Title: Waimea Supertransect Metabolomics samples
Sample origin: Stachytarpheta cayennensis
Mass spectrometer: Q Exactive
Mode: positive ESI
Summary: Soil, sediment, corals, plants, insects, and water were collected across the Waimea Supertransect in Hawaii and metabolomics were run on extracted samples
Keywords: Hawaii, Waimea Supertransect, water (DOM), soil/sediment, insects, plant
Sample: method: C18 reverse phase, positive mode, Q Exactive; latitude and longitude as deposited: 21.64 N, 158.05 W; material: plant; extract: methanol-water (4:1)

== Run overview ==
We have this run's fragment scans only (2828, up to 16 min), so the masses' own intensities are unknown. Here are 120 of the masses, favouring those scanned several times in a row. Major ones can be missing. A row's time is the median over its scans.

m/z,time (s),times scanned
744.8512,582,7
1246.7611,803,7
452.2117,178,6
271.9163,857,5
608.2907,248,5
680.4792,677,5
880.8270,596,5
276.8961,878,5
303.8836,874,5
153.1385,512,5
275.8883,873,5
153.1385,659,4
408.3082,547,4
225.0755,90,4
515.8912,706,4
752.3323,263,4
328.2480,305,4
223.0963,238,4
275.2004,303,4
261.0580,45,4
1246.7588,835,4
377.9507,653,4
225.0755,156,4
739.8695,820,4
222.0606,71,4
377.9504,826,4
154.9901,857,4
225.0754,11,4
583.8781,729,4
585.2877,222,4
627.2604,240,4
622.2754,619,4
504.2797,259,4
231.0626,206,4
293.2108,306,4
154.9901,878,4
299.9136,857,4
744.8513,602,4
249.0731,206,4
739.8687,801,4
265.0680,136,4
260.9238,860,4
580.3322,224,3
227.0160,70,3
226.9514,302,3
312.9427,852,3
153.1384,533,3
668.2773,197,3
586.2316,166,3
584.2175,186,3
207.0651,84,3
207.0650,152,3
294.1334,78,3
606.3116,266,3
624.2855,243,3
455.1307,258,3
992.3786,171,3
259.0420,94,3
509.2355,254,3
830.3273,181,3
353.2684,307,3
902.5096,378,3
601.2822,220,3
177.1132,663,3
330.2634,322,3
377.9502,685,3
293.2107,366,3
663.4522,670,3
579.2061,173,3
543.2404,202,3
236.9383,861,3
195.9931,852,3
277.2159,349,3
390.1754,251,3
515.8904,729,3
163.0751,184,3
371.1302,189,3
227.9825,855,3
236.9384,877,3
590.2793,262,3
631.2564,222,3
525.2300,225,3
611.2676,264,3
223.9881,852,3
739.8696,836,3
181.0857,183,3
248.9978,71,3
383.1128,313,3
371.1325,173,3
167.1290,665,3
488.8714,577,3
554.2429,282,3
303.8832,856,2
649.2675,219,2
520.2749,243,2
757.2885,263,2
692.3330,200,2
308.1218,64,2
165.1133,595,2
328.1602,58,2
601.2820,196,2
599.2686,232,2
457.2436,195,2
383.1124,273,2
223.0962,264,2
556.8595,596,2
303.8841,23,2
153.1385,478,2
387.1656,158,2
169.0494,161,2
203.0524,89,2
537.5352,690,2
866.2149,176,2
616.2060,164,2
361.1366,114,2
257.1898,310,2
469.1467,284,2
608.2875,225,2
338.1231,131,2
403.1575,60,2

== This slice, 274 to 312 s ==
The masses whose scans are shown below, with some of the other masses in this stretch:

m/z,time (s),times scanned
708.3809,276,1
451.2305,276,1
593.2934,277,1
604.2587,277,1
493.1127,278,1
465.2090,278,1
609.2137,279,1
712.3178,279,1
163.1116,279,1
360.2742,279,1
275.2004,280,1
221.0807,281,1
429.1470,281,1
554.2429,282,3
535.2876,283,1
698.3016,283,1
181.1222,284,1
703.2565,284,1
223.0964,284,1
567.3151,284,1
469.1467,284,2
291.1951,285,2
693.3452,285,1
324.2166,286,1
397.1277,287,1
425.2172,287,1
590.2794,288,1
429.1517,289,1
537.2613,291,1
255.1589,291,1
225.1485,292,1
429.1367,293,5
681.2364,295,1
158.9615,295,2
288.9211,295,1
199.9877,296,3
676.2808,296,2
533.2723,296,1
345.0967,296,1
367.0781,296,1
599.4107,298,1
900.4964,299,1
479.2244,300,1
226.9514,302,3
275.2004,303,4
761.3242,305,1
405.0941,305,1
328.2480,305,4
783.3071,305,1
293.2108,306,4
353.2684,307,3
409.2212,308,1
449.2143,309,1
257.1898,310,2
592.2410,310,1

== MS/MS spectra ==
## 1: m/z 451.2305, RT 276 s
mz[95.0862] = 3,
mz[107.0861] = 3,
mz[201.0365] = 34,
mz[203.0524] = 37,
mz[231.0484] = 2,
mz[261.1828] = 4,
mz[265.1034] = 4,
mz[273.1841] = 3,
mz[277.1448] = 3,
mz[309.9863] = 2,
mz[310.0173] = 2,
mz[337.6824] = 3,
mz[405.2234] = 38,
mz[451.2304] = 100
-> By mass alone: 107.0861 C8H11+, 95.0862 C7H11+.

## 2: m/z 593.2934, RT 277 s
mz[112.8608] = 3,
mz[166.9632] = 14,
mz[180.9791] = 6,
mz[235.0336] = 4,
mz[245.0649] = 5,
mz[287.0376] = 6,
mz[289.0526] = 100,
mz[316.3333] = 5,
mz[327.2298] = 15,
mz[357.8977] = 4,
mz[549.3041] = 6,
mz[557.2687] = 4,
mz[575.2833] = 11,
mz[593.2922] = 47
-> Ion C29H46NaO11+, likely [M+Na]+ of C29H46O11; structure open. Likely class: Prenol lipids.
Assigned peaks: m/z 593.2922 C29H46NaO11+ precursor | m/z 575.2833 C29H44NaO10+ loss of H2O | m/z 549.3041 C28H46NaO9+ loss of CO2 | m/z 327.2298 C20H32NaO2+ | m/z 289.0526 C9H14NaO9+ | m/z 287.0376 C9H12NaO9+ | m/z 245.0649 C10H13O7+

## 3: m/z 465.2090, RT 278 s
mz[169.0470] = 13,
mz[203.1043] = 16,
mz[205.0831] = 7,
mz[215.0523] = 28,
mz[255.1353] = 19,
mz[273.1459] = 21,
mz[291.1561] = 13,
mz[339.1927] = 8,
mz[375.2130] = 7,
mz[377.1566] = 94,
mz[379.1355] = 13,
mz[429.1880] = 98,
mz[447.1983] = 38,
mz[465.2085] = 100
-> Ion C22H34NaO9+, likely [M+Na]+ of C22H34O9; structure open.
Assigned peaks: m/z 465.2085 C22H34NaO9+ precursor | m/z 447.1983 C22H32NaO8+ loss of H2O | m/z 379.1355 C17H24NaO8+ loss of C5H10O | m/z 377.1566 C18H26NaO7+ loss of C4H8O2 | m/z 339.1927 C20H28NaO3+ | m/z 291.1561 C15H24NaO4+ | m/z 273.1459 C15H22NaO3+ | m/z 255.1353 C15H20NaO2+ | m/z 215.0523 C7H12NaO6+ | m/z 205.0831 C10H14NaO3+ | m/z 203.1043 C11H16NaO2+ | m/z 169.0470 C6H10NaO4+

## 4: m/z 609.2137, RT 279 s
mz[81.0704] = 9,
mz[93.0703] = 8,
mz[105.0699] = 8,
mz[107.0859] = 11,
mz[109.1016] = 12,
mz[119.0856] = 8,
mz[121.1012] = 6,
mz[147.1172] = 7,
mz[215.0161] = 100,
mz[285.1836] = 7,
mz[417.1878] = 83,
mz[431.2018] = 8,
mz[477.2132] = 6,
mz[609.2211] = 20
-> Ion C27H38NaO14+, likely [M+Na]+ of C27H38O14; structure open. This ion alone may not settle the call.
Assigned peaks: m/z 609.2211 C27H38NaO14+ precursor | m/z 477.2132 C25H33O9+ | m/z 417.1878 C21H30NaO7+ | m/z 285.1836 C17H26NaO2+ | m/z 215.0161 C6H8NaO7+ | m/z 147.1172 C11H15+ | m/z 121.1012 C9H13+ | m/z 119.0856 C9H11+ | m/z 109.1016 C8H13+ | m/z 107.0859 C8H11+ | m/z 105.0699 C8H9+ | m/z 93.0703 C7H9+ | m/z 81.0704 C6H9+

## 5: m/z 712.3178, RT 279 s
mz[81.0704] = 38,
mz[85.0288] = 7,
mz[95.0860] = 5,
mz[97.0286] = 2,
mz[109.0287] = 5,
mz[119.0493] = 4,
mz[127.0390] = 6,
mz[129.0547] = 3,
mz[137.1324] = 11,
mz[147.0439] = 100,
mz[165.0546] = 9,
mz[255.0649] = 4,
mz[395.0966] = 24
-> Ion C34H50NO15+, likely [M+NH4]+ of C34H46O15; structure open.
Assigned peaks: m/z 395.0966 C18H19O10+ | m/z 165.0546 C9H9O3+ | m/z 147.0439 C9H7O2+ | m/z 137.1324 C10H17+ | m/z 127.0390 C6H7O3+ | m/z 119.0493 C8H7O+ | m/z 109.0287 C6H5O2+ | m/z 95.0860 C7H11+ | m/z 85.0288 C4H5O2+ | m/z 81.0704 C6H9+

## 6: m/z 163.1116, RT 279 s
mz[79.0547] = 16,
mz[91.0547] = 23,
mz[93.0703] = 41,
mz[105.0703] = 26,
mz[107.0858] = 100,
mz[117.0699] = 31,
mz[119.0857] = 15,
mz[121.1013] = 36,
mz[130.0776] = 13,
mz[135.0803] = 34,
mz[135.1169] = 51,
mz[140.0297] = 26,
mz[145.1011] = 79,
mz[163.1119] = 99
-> The ion is C11H15O+.
Assigned peaks: m/z 163.1119 C11H15O+ precursor | m/z 145.1011 C11H13+ loss of H2O | m/z 135.1169 C10H15+ loss of CO | m/z 135.0803 C9H11O+ loss of C2H4 | m/z 130.0776 C10H10+• | m/z 121.1013 C9H13+ loss of C2H2O | m/z 119.0857 C9H11+ loss of C2H4O | m/z 117.0699 C9H9+ loss of C2H6O | m/z 107.0858 C8H11+ loss of C3H4O | m/z 105.0703 C8H9+ loss of C3H6O | m/z 93.0703 C7H9+ loss of C4H6O | m/z 91.0547 C7H7+ loss of C4H8O | m/z 79.0547 C6H7+ loss of C5H8O

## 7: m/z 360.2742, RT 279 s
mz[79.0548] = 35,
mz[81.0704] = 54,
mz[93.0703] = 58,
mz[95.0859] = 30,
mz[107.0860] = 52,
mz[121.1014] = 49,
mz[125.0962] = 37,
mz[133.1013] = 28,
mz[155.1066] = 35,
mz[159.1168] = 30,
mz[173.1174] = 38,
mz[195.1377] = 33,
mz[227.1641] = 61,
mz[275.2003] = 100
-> The ion is C19H38NO5+.
Assigned peaks: m/z 275.2003 C18H27O2+ | m/z 227.1641 C13H23O3+ | m/z 195.1377 C12H19O2+ | m/z 173.1174 C9H17O3+ | m/z 159.1168 C12H15+ | m/z 155.1066 C9H15O2+ | m/z 133.1013 C10H13+ | m/z 125.0962 C8H13O+ | m/z 121.1014 C9H13+ | m/z 107.0860 C8H11+ | m/z 95.0859 C7H11+ | m/z 93.0703 C7H9+ | m/z 81.0704 C6H9+ | m/z 79.0548 C6H7+

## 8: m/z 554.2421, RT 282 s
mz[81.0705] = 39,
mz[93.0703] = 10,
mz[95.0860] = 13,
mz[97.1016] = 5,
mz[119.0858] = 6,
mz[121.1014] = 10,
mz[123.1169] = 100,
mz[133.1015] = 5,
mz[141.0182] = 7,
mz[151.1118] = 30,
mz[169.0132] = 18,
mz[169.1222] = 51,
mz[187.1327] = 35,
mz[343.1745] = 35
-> By mass alone: 169.1222 C10H17O2+, 151.1118 C10H15O+, 133.1015 C10H13+, 123.1169 C9H15+, 121.1014 C9H13+, 119.0858 C9H11+, 95.0860 C7H11+, 93.0703 C7H9+, 81.0705 C6H9+. Candidate ion formulas, none certain: C27H40NO9S+, score 0.30; C23H40NO14+, score 0.19.

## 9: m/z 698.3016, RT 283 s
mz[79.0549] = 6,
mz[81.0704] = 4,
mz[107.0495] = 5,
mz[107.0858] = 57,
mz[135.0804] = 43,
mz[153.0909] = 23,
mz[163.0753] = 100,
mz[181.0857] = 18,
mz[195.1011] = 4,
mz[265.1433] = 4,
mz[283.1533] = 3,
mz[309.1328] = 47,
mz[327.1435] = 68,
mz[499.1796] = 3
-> Best ion formula, uncertain: C33H48NO15+.
Assigned peaks: m/z 327.1435 C16H23O7+ | m/z 309.1328 C16H21O6+ | m/z 181.0857 C10H13O3+ | m/z 163.0753 C10H11O2+ | m/z 153.0909 C9H13O2+ | m/z 135.0804 C9H11O+ | m/z 107.0858 C8H11+ | m/z 107.0495 C7H7O+ | m/z 81.0704 C6H9+ | m/z 79.0549 C6H7+

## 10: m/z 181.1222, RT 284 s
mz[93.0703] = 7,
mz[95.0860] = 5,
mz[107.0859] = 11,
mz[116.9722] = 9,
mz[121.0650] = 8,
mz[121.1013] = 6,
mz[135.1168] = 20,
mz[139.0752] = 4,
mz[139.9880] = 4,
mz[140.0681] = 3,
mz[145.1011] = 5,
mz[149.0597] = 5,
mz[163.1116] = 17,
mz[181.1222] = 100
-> [M+H]+ of C11H16O2, probably Dihydroactinidiolide, CC1(C)CCCC2(C)OC(=O)C=C12.
Assigned peaks: m/z 181.1222 C11H17O2+ precursor | m/z 163.1116 C11H15O+ loss of H2O | m/z 145.1011 C11H13+ loss of 2 H2O | m/z 139.0752 C8H11O2+ loss of C3H6 | m/z 135.1168 C10H15+ loss of CH2O2 | m/z 121.1013 C9H13+ loss of C2H4O2 | m/z 121.0650 C8H9O+ loss of C3H8O | m/z 107.0859 C8H11+ loss of C3H6O2 | m/z 95.0860 C7H11+ loss of C4H6O2 | m/z 93.0703 C7H9+ loss of C4H8O2
Chance of each structure for C11H16O2 [M+H]+: Dihydroactinidiolide, CC1(C)CCCC2(C)OC(=O)C=C12, p=88% | other, p=12%

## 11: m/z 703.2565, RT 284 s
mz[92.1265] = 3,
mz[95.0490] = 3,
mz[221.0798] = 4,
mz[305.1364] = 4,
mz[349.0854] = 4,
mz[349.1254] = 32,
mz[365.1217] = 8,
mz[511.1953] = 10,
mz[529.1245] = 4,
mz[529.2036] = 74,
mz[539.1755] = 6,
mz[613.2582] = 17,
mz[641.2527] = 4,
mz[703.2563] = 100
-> Ion C33H44NaO15+, likely [M+Na]+ of C33H44O15; structure open.
Assigned peaks: m/z 703.2563 C33H44NaO15+ precursor | m/z 529.2036 C26H34NaO10+ | m/z 365.1217 C16H22NaO8+ | m/z 349.1254 C16H22NaO7+ | m/z 349.0854 C24H13O3+ | m/z 305.1364 C15H22NaO5+

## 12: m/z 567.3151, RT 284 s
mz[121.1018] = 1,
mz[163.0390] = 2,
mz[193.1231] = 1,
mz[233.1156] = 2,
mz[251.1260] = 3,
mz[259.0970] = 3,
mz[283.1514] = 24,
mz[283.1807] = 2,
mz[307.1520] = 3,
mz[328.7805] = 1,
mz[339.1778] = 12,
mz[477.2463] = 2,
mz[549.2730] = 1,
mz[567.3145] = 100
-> Ion C28H48NaO10+, likely [M+Na]+ of C28H48O10; structure open. This scan alone may not settle the call.
Assigned peaks: m/z 567.3145 C28H48NaO10+ precursor | m/z 477.2463 C24H38NaO8+ loss of C4H10O2 | m/z 339.1778 C16H28NaO6+ | m/z 307.1520 C15H24NaO5+ | m/z 283.1514 C13H24NaO5+ | m/z 259.0970 C15H15O4+ | m/z 251.1260 C12H20NaO4+ | m/z 233.1156 C12H18NaO3+ | m/z 193.1231 C12H17O2+ | m/z 163.0390 C9H7O3+ | m/z 121.1018 C9H13+

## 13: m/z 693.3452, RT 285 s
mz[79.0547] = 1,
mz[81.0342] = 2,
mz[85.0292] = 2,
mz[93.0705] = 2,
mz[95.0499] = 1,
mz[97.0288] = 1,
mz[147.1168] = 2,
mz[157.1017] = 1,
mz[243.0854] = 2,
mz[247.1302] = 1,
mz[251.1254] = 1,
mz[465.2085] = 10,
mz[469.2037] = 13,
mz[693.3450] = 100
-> Best ion formula, uncertain: C34H54NaO13+.
Assigned peaks: m/z 693.3450 C34H54NaO13+ precursor | m/z 469.2037 C21H34NaO10+ | m/z 465.2085 C22H34NaO9+ | m/z 251.1254 C12H20NaO4+ | m/z 247.1302 C13H20NaO3+ | m/z 157.1017 C12H13+ | m/z 147.1168 C11H15+ | m/z 97.0288 C5H5O2+ | m/z 95.0499 C6H7O+ | m/z 93.0705 C7H9+ | m/z 85.0292 C4H5O2+ | m/z 81.0342 C5H5O+ | m/z 79.0547 C6H7+

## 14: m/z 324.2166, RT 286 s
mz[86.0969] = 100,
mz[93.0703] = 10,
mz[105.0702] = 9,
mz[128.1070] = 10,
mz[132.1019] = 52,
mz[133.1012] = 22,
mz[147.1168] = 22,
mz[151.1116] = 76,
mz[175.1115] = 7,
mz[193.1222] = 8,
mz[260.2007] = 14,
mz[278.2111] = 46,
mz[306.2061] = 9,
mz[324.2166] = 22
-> JA-L-Ile, C18H29NO4, [M+H]+, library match (level 2). SMILES CCC=CCC1C(=O)CCC1CC(=O)NC(C(=O)O)C(C)CC No standard was run, so an isomer is possible.
Assigned peaks: m/z 324.2166 C18H30NO4+ precursor | m/z 306.2061 C18H28NO3+ loss of H2O | m/z 278.2111 C17H28NO2+ loss of CH2O2 | m/z 260.2007 C17H26NO+ loss of CH2O2 + H2O | m/z 193.1222 C12H17O2+ | m/z 175.1115 C12H15O+ | m/z 151.1116 C10H15O+ | m/z 147.1168 C11H15+ | m/z 133.1012 C10H13+ | m/z 132.1019 C6H14NO2+ | m/z 128.1070 C7H14NO+ | m/z 105.0702 C8H9+ | m/z 93.0703 C7H9+ | m/z 86.0969 C5H12N+

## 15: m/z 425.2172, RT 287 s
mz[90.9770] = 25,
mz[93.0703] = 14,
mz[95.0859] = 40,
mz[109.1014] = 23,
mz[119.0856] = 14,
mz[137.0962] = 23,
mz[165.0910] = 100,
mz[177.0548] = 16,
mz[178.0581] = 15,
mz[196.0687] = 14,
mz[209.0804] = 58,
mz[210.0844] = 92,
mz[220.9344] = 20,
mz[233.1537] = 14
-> Best ion formula, uncertain: C22H33O8+. This ion alone may not settle the call.
Assigned peaks: m/z 233.1537 C15H21O2+ | m/z 209.0804 C11H13O4+ | m/z 177.0548 C10H9O3+ | m/z 165.0910 C10H13O2+ | m/z 137.0962 C9H13O+ | m/z 119.0856 C9H11+ | m/z 109.1014 C8H13+ | m/z 95.0859 C7H11+ | m/z 93.0703 C7H9+

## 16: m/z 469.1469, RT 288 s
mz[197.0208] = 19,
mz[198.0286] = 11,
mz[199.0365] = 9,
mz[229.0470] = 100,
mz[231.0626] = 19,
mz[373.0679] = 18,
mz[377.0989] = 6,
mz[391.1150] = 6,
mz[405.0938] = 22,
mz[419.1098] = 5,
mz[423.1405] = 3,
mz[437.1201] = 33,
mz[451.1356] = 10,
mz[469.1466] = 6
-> Candidate ion formulas, none certain: C23H26NaO9+, score 0.73. If right, neutral C23H26O9, [M+Na]+. Assuming C23H26NaO9+: peaks explained: 451.1356 C23H24NaO8+, 437.1201 C22H22NaO8+, 391.1150 C21H20NaO6+, 377.0989 C20H18NaO6+, 231.0626 C11H12NaO4+, 229.0470 C11H10NaO4+, 199.0365 C10H8NaO3+, 197.0208 C10H6NaO3+.

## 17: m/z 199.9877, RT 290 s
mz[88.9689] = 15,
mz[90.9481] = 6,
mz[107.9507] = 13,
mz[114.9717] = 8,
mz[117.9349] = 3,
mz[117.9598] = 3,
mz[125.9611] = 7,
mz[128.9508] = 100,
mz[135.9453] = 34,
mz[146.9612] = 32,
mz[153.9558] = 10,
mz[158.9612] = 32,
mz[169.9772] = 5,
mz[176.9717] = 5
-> Reads as inorganic or metal-containing ion.

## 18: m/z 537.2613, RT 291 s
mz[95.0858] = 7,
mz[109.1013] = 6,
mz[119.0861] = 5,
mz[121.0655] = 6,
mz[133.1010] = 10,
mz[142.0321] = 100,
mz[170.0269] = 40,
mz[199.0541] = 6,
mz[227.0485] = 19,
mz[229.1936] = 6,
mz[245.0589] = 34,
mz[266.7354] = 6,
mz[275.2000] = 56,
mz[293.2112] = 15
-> By mass alone: 133.1010 C10H13+, 121.0655 C8H9O+, 119.0861 C9H11+, 109.1013 C8H13+, 95.0858 C7H11+. Candidate ion formulas, none certain: C27H41N2O7S+, score 0.14.

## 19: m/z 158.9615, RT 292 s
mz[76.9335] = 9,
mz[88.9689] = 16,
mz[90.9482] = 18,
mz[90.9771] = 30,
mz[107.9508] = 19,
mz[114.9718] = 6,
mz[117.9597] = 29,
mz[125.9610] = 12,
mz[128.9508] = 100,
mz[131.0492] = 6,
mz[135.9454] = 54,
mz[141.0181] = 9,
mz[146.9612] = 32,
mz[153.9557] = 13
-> Reads as salt cluster ion.

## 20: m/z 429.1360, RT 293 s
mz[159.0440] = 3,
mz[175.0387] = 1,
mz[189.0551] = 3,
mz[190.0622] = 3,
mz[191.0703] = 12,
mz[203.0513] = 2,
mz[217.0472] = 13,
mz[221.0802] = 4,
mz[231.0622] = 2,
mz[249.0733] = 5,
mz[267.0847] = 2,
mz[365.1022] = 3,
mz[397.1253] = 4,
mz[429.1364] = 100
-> Best ion formula, uncertain: C17H26NaO11+.
Assigned peaks: m/z 429.1364 C17H26NaO11+ precursor | m/z 267.0847 C11H16NaO6+ | m/z 249.0733 C11H14NaO5+ | m/z 231.0622 C11H12NaO4+ | m/z 221.0802 C12H13O4+ | m/z 217.0472 C10H10NaO4+ | m/z 191.0703 C11H11O3+ | m/z 190.0622 C11H10O3+• | m/z 189.0551 C11H9O3+ | m/z 175.0387 C10H7O3+ | m/z 159.0440 C10H7O2+
Chance of each structure for C17H26O11 [M+Na]+: Ipolamiide, COC(=O)C1=COC(OC2OC(CO)C(O)C(O)C2O)C2C(C)(O)CCC12O, p=38% | Shanzhiside methyl ester, COC(=O)C1=COC(OC2OC(CO)C(O)C(O)C2O)C2C1C(O)CC2(C)O, p=3% | other, p=59%

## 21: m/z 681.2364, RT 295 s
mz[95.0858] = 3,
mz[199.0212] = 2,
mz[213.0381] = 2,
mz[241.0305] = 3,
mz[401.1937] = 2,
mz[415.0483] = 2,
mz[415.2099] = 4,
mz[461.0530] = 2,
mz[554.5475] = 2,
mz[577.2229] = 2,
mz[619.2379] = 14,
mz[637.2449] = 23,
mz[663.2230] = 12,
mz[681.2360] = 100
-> Best ion formula, uncertain: C30H42NaO16+.

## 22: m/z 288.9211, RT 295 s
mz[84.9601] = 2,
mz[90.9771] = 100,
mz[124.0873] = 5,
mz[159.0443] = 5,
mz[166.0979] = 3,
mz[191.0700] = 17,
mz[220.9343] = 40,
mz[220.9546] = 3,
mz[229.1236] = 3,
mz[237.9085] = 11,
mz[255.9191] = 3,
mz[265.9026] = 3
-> Reads as inorganic or metal-containing ion.

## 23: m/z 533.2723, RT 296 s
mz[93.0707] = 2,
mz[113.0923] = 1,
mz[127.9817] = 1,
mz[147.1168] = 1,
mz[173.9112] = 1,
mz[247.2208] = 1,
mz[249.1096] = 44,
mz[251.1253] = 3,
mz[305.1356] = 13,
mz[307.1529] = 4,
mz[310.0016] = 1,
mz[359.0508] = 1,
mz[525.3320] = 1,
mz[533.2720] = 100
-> Ion C27H42NaO9+, likely [M+Na]+ of C27H42O9; structure open.
Assigned peaks: m/z 533.2720 C27H42NaO9+ precursor | m/z 307.1529 C15H24NaO5+ | m/z 305.1356 C15H22NaO5+ | m/z 251.1253 C12H20NaO4+ | m/z 249.1096 C12H18NaO4+

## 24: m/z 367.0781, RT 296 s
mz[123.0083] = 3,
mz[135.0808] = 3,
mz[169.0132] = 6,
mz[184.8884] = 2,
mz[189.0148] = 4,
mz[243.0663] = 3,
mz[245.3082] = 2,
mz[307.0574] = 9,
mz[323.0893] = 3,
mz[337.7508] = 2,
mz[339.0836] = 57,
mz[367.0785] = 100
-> Ion C18H16NaO7+, likely [M+Na]+ of C18H16O7; structure open.
Assigned peaks: m/z 367.0785 C18H16NaO7+ precursor | m/z 339.0836 C17H16NaO6+ loss of CO | m/z 323.0893 C17H16NaO5+ loss of CO2 | m/z 307.0574 C16H12NaO5+ loss of C2H4O2 | m/z 243.0663 C14H11O4+ | m/z 169.0132 C7H5O5+ | m/z 135.0808 C9H11O+

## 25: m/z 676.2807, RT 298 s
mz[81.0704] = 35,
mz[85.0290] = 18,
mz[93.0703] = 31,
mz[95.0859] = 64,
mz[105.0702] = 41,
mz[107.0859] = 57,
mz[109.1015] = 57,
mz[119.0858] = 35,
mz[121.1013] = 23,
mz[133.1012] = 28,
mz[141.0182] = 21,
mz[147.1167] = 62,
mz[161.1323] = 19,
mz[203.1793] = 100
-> Ion C30H46NO16+, likely [M+NH4]+ of C30H42O16; structure open.
Assigned peaks: m/z 203.1793 C15H23+ | m/z 161.1323 C12H17+ | m/z 147.1167 C11H15+ | m/z 141.0182 C6H5O4+ | m/z 133.1012 C10H13+ | m/z 121.1013 C9H13+ | m/z 119.0858 C9H11+ | m/z 109.1015 C8H13+ | m/z 107.0859 C8H11+ | m/z 105.0702 C8H9+ | m/z 95.0859 C7H11+ | m/z 93.0703 C7H9+ | m/z 85.0290 C4H5O2+ | m/z 81.0704 C6H9+

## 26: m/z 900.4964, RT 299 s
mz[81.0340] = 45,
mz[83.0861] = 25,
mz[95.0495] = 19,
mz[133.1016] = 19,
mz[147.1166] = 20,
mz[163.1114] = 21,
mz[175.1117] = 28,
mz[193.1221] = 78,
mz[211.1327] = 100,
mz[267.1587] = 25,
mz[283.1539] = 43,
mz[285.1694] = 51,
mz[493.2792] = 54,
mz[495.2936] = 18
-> Best ion formula, uncertain: C45H74NO17+.
Assigned peaks: m/z 493.2792 C27H41O8+ | m/z 285.1694 C15H25O5+ | m/z 283.1539 C15H23O5+ | m/z 267.1587 C15H23O4+ | m/z 211.1327 C12H19O3+ | m/z 193.1221 C12H17O2+ | m/z 175.1117 C12H15O+ | m/z 163.1114 C11H15O+ | m/z 147.1166 C11H15+ | m/z 133.1016 C10H13+ | m/z 95.0495 C6H7O+ | m/z 83.0861 C6H11+ | m/z 81.0340 C5H5O+

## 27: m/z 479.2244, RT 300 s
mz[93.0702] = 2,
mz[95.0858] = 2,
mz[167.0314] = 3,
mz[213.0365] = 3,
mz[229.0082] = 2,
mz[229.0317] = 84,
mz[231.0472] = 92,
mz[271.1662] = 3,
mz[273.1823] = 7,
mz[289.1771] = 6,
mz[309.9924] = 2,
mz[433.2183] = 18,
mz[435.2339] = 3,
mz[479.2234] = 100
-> Ion C23H36NaO9+, likely [M+Na]+ of C23H36O9; structure open.
Assigned peaks: m/z 479.2234 C23H36NaO9+ precursor | m/z 289.1771 C16H26NaO3+ | m/z 273.1823 C16H26NaO2+ | m/z 231.0472 C7H12NaO7+ | m/z 229.0317 C7H10NaO7+

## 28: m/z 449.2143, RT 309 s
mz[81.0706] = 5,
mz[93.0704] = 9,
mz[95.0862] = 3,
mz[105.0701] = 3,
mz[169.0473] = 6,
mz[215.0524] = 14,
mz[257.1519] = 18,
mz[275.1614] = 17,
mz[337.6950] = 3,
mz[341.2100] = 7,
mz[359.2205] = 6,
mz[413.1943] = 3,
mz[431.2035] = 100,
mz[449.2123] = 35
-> Ion C22H34NaO8+, likely [M+Na]+ of C22H34O8; structure open.
Assigned peaks: m/z 449.2123 C22H34NaO8+ precursor | m/z 431.2035 C22H32NaO7+ loss of H2O | m/z 359.2205 C20H32NaO4+ loss of C2H2O4 | m/z 341.2100 C20H30NaO3+ | m/z 275.1614 C15H24NaO3+ | m/z 257.1519 C15H22NaO2+ | m/z 215.0524 C7H12NaO6+ | m/z 169.0473 C6H10NaO4+ | m/z 93.0704 C7H9+ | m/z 81.0706 C6H9+

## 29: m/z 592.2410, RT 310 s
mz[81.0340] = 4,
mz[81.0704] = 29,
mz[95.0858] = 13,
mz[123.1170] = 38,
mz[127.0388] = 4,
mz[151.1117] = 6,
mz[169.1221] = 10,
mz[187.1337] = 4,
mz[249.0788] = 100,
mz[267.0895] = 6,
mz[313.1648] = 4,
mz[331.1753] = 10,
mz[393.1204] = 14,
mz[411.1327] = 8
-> By mass alone: 169.1221 C10H17O2+, 151.1117 C10H15O+, 123.1170 C9H15+, 95.0858 C7H11+, 81.0704 C6H9+. Candidate ion formulas, none certain: C26H42NO12S+, score 0.14.

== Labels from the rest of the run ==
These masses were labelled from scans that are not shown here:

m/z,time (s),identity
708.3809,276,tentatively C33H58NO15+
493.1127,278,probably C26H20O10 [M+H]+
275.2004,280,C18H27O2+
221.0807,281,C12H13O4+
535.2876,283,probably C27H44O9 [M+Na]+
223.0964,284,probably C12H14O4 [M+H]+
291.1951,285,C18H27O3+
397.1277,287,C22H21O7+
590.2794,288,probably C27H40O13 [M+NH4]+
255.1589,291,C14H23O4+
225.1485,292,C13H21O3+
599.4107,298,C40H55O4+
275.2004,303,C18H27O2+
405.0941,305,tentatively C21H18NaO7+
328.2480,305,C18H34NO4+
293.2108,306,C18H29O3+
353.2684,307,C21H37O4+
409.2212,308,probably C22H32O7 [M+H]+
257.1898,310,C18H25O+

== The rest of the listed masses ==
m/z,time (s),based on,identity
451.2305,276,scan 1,no label
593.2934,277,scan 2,probably C29H46O11 [M+Na]+
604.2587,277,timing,probably [M+NH4]+ of the molecule that gives 609.2137 (C27H38O14)
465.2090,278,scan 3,probably C22H34O9 [M+Na]+
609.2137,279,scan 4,probably C27H38O14 [M+Na]+
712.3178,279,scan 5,probably C34H46O15 [M+NH4]+
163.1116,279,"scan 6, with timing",probably [M+H-H2O]+ of the molecule that gives 181.1222 (likely Dihydroactinidiolide)
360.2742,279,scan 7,C19H38NO5+
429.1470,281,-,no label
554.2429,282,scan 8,no label
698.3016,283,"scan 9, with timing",probably [M+NH4]+ of the molecule that gives 703.2565 (C33H44O15)
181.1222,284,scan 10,"likely Dihydroactinidiolide, C11H16O2 [M+H]+"
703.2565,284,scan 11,probably C33H44O15 [M+Na]+
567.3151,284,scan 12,probably C28H48O10 [M+Na]+
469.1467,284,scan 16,no label
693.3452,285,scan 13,tentatively C34H54NaO13+
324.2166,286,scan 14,"putatively JA-L-Ile or an isomer, C18H29NO4 [M+H]+"
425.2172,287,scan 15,tentatively C22H33O8+
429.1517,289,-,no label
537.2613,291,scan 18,no label
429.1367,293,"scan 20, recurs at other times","tentatively C17H26NaO11+ (perhaps background, or a peak's tail)"
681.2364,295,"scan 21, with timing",probably [M+Na]+ of the molecule that gives 676.2808 (C30H42O16)
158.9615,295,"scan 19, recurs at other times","probably a salt cluster ion (perhaps background, or a peak's tail)"
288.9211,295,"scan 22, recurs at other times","probably an inorganic or metal-containing ion (perhaps background, or a peak's tail)"
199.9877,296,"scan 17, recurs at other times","probably an inorganic or metal-containing ion (perhaps background, or a peak's tail)"
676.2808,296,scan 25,probably C30H42O16 [M+NH4]+
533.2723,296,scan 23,probably C27H42O9 [M+Na]+
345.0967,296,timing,probably [M+H]+ of the molecule that gives 367.0781 (C18H16O7)
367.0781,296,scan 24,probably C18H16O7 [M+Na]+
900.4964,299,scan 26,tentatively C45H74NO17+
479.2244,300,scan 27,probably C23H36O9 [M+Na]+
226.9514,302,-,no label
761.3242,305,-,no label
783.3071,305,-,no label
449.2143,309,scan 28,probably C22H34O8 [M+Na]+
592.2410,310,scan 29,no label

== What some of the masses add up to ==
- At 279 s, 2 masses probably come from one molecule, C27H38O14: 609.2137 [M+Na]+ and 604.2587 [M+NH4]+.
- At 284 s, 2 masses probably come from one molecule, likely Dihydroactinidiolide (C11H16O2): 181.1222 [M+H]+ and 163.1116 [M+H-H2O]+.
- At 284 s, 2 masses probably come from one molecule, C33H44O15: 703.2565 [M+Na]+ and 698.3016 [M+NH4]+.
- At 296 s, 2 masses probably come from one molecule, C30H42O16: 676.2808 [M+NH4]+ and 681.2364 [M+Na]+.
- At 296 s, 2 masses probably come from one molecule, C18H16O7: 367.0781 [M+Na]+ and 345.0967 [M+H]+.